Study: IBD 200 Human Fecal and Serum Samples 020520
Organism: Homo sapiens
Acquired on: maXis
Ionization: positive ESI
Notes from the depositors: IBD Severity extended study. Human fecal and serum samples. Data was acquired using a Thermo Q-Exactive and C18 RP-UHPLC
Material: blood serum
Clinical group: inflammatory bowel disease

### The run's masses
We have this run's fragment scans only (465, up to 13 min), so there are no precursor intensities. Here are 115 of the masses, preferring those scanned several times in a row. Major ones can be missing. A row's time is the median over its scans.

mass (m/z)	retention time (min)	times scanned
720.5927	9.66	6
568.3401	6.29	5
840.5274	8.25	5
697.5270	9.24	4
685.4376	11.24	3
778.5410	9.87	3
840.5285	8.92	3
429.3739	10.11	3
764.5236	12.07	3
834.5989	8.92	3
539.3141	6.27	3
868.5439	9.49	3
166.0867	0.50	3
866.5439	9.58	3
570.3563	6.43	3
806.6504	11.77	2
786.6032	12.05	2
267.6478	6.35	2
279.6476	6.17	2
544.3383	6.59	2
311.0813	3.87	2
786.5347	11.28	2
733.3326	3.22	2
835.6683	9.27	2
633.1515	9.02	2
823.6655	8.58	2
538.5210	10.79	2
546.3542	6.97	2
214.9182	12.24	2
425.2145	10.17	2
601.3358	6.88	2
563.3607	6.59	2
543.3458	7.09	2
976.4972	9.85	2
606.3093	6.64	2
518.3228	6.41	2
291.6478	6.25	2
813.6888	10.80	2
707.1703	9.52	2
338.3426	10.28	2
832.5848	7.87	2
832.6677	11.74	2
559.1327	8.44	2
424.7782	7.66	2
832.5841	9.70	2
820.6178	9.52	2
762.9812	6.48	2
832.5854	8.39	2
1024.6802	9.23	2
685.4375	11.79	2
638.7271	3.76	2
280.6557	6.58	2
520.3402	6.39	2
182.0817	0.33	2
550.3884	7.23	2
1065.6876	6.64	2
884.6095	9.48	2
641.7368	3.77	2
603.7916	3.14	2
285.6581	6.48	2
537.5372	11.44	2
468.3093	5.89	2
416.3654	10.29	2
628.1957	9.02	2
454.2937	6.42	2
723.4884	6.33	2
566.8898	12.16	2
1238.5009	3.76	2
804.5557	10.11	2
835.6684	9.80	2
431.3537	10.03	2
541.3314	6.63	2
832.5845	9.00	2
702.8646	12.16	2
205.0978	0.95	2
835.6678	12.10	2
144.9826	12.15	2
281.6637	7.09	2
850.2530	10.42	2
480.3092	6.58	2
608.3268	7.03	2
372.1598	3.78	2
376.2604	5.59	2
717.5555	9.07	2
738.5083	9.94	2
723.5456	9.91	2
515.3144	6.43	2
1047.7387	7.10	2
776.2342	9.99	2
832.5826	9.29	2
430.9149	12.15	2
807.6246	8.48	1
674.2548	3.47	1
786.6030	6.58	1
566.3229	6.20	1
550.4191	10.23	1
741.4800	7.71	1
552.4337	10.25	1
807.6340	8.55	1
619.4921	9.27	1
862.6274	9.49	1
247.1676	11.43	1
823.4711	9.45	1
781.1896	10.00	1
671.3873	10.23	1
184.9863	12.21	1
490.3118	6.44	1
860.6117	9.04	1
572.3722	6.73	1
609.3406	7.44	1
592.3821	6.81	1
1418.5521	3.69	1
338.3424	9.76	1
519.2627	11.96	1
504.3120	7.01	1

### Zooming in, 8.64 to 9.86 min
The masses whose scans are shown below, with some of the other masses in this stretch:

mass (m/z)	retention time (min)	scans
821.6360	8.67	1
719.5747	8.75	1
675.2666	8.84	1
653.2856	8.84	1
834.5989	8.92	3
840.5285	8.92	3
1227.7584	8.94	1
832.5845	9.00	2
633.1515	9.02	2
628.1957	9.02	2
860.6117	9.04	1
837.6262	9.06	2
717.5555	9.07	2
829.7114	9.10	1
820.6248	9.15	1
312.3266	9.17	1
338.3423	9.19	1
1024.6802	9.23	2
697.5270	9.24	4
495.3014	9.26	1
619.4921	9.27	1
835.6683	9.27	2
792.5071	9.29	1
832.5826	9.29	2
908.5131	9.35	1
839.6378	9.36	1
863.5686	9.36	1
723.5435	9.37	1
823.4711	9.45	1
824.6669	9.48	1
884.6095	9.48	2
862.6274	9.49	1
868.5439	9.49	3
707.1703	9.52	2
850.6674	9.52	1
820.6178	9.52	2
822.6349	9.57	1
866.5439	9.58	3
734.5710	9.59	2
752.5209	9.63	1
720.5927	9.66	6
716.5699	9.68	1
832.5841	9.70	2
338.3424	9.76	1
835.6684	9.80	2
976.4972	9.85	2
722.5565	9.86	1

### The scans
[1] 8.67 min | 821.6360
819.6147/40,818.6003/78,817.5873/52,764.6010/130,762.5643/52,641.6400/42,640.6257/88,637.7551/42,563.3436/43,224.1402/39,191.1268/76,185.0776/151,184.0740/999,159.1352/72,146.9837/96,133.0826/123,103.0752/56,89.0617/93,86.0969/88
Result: Small ions: 103.0752 C5H11O2+, 86.0969 C5H12N+.

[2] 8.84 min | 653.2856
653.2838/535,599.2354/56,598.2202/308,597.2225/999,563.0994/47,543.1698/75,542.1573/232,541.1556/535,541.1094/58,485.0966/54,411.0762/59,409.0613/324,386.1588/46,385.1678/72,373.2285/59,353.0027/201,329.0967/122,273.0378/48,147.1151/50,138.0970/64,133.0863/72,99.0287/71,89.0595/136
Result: Mass differences fit C4H8 to 597.2225. Small ions: 133.0863 C6H13O3+.

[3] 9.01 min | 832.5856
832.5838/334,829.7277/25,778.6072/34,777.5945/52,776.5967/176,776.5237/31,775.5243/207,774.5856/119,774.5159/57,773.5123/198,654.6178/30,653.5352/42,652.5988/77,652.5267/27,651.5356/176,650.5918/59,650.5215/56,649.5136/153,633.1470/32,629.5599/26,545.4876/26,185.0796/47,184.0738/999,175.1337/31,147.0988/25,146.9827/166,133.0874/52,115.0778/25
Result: Tentatively the lipid PC 40:7 (C48H82NO8P, [M+H]+).
Peaks: 773.5123: C45H74O8P+ (C3H9N lost); 776.5967: C46H83NO6P+ (C2O2 lost); 832.5838: C48H83NO8P+ precursor

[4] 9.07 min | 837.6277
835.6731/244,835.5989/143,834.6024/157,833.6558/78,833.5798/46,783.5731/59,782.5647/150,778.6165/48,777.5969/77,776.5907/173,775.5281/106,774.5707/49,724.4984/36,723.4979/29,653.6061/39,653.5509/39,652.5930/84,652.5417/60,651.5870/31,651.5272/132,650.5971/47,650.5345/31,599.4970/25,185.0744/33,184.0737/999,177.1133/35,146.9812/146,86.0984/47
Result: Tentatively the lipid SM 41:2;O2 (C46H91N2O6P, [M+K]+). This ion alone may not settle the call.

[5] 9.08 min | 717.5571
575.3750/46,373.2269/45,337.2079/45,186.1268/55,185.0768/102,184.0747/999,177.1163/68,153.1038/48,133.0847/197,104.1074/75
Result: Tentative composition C39H78N2O7P+.
Peaks: 104.1074: C5H14NO+; 373.2269: C18H34N2O4P+

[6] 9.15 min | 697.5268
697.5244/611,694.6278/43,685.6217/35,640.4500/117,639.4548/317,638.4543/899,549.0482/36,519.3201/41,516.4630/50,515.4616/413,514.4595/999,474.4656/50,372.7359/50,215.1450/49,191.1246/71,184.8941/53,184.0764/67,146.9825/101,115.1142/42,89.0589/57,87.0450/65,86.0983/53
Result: The ion is C37H75N2NaO6P+.

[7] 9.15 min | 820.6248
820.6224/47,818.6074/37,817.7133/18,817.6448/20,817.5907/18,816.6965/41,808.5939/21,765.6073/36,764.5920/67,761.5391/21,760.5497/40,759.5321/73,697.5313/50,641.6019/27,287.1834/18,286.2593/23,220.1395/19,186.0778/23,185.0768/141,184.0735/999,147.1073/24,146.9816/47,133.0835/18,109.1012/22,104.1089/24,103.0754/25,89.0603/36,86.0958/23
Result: Ion C48H87NO7P+, likely [M+H]+ of C48H86NO7P; structure open. Likely class: Glycerophospholipids.

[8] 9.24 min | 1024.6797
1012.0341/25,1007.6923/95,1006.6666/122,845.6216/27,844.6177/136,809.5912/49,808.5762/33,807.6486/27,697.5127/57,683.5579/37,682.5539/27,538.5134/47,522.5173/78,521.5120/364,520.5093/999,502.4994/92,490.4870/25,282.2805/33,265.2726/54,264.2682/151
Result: The ion is C52H98NO18+. This scan alone may not settle the call. Much of the strong signal is not assigned to this ion.

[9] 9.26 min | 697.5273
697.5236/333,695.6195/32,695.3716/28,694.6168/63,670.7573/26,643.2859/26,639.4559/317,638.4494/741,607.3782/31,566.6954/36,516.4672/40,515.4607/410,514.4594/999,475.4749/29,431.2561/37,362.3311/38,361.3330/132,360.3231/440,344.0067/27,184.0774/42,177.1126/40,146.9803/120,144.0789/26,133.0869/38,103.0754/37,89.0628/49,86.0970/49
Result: The ion is C37H75N2NaO6P+.

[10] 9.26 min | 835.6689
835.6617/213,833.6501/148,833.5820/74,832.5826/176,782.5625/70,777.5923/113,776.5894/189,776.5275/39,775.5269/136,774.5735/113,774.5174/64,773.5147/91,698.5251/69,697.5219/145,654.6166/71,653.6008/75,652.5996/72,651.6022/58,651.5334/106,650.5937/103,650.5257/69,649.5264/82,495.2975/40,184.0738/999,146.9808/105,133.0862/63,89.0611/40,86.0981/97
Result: The ion is C47H93N2NaO6P+. Likely class: Sphingolipids.
Peaks: 495.2975: C24H45N2NaO5P+; 650.5257: C37H74NNaO4P+; 654.6166: C42H81NNaO2+; 777.5923: C43H83N2NaO6P+ (C4H10 lost); 835.6617: C47H93N2NaO6P+ precursor

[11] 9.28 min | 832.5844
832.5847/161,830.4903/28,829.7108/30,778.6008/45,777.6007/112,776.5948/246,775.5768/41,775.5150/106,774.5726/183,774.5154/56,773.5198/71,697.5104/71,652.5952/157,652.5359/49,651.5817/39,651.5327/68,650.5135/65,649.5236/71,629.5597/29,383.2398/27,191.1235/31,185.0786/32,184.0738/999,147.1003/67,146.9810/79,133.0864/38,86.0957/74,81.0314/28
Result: Ion C48H83NO8P+, likely [M+H]+ of C48H82NO8P; structure open. This scan alone may not settle the call.
Peaks: 650.5135: C35H73NO7P+; 651.5327: C36H76O7P+; 775.5150: C44H74NO8P+•; 832.5847: C48H83NO8P+ precursor

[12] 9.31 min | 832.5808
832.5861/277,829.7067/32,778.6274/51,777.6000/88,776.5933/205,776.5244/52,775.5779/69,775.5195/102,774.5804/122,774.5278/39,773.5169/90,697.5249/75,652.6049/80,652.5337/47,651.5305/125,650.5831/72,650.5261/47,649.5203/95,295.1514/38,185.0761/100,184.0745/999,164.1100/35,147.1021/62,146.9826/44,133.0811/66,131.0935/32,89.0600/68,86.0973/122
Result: Small ions: 147.1021 C7H15O3+, 89.0600 C4H9O2+.

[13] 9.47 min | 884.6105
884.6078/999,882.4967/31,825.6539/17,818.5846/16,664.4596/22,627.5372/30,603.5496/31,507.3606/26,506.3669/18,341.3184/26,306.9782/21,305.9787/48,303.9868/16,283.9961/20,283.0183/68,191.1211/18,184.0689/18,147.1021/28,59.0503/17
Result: The ion is C46H87NNaO13+. This ion alone may not settle the call.

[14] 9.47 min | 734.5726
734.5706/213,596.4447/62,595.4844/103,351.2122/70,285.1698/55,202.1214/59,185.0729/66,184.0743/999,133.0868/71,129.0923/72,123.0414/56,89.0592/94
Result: Fragments are those of a phosphatidylcholine. Mass fits PC 32:0, C40H80NO8P, as [M+H]+.
Peaks: 129.0923: C7H13O2+; 285.1698: C15H25O5+; 734.5706: C40H81NO8P+ precursor

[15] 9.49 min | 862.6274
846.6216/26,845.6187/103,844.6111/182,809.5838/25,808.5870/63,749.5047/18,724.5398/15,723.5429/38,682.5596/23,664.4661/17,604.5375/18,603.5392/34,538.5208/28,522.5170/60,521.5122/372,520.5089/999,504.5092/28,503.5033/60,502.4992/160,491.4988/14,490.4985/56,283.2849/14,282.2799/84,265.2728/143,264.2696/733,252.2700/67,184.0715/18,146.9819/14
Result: [M+H]+ of Hex2Cer 18:1;O2/16:0, C46H87NO13; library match, given at the level the spectrum supports. Belongs to dihexosylceramide.
Peaks: 252.2700: C17H34N+; 264.2696: C18H34N+; 282.2799: C18H36NO+; 490.4985: C33H64NO+; 502.4992: C34H64NO+; 538.5208: C34H68NO3+

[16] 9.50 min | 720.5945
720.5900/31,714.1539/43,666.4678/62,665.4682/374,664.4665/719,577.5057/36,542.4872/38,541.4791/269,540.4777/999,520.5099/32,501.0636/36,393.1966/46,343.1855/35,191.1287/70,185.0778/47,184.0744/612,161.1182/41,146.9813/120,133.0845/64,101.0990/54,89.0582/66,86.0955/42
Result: Ion C40H83NO7P+, likely [M+H]+ of C40H82NO7P; structure open.

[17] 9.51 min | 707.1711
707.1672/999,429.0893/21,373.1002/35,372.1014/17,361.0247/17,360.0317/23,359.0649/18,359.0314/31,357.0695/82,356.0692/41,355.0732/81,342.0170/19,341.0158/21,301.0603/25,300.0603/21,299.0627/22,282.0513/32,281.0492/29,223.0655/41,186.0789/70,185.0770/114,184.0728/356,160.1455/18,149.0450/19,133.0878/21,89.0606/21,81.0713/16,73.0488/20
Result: Small ions: 160.1455 C7H18N3O+, 149.0450 C5H9O5+.

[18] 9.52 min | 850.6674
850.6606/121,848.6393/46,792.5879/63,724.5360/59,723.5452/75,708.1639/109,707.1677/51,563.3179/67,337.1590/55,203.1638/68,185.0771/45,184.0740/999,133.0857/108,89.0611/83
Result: [M+H]+ of PC O-42:5, C50H92NO7P (rule-based lipid annotation). Only the total of carbons and double bonds is known.

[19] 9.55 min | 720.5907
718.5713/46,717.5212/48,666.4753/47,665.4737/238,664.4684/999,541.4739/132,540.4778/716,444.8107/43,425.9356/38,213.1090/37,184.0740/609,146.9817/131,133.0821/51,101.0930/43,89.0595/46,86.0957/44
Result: Tentative composition C40H83NO7P+. This scan alone may not settle the call.

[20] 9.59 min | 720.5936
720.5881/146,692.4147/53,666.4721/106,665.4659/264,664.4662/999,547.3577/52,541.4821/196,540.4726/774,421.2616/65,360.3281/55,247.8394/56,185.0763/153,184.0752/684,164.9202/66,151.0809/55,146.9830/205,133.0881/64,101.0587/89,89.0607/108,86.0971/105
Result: The ion is C40H83NO7P+. This scan alone may not settle the call.

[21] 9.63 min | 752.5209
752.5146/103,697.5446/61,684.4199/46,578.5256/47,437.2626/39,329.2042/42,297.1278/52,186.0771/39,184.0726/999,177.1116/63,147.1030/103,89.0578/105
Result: PC 34:5, C42H74NO8P, [M+H]+; phosphatidylcholine by its class-specific fragments. Sum composition; the individual chains are not resolved.
Peaks: 147.1030: C7H15O3+; 297.1278: C22H17O+

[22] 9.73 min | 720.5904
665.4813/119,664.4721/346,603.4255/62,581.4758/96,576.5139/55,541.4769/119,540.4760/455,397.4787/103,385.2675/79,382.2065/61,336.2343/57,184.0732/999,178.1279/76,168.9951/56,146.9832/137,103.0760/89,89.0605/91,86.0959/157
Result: Tentative composition C40H83NO7P+. This scan alone may not settle the call.

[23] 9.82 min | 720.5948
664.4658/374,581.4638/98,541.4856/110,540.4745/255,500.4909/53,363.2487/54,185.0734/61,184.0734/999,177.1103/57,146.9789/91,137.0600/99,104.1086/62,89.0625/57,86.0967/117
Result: Tentative composition C40H83NO7P+. This scan alone may not settle the call.
Peaks: 86.0967: C5H12N+; 137.0600: C8H9O2+

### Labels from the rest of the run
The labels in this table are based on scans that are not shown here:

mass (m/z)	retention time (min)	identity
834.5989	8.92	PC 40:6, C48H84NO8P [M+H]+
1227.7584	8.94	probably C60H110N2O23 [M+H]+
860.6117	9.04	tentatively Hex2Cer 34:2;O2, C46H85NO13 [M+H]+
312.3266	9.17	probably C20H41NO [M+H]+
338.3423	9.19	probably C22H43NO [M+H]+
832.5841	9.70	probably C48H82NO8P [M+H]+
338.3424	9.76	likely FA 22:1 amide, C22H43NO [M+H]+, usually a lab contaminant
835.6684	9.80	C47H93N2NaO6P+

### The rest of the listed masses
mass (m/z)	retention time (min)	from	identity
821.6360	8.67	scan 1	unlabelled
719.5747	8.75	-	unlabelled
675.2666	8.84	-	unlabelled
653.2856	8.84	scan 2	unlabelled
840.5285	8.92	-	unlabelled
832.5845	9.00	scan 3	tentatively PC 40:7, C48H82NO8P [M+H]+
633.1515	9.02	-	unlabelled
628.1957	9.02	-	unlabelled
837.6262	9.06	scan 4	tentatively SM 41:2;O2, C46H91N2O6P [M+K]+
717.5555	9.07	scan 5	tentatively C39H78N2O7P+
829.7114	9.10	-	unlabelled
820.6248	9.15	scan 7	probably C48H86NO7P [M+H]+
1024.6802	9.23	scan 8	probably C52H98NO18+ (the spectrum may be mixed)
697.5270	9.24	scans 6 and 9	probably C37H75N2NaO6P+
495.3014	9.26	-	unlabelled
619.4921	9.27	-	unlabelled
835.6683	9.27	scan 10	C47H93N2NaO6P+
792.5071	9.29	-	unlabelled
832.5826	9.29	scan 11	probably C48H82NO8P [M+H]+
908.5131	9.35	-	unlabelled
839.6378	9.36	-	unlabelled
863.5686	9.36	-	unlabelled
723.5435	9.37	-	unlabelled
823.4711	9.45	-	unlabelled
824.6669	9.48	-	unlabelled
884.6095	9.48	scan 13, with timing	probably [M+Na]+ of the molecule that gives 862.6274 (putatively Hex2Cer 18:1;O2/16:0)
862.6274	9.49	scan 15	putatively Hex2Cer 18:1;O2/16:0, C46H87NO13 [M+H]+
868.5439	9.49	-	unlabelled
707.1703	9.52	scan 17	unlabelled
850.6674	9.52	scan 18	PC O-42:5, C50H92NO7P [M+H]+
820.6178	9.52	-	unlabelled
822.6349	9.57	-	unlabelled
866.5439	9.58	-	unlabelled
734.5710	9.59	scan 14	PC 32:0, C40H80NO8P [M+H]+
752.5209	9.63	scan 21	PC 34:5, C42H74NO8P [M+H]+
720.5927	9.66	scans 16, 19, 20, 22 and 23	probably C40H82NO7P [M+H]+
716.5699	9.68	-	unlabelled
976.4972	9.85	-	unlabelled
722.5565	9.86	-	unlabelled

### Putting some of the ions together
- At 9.49 min, 2 masses probably come from one molecule, putatively Hex2Cer 18:1;O2/16:0 (C46H87NO13): 862.6274 [M+H]+ and 884.6095 [M+Na]+.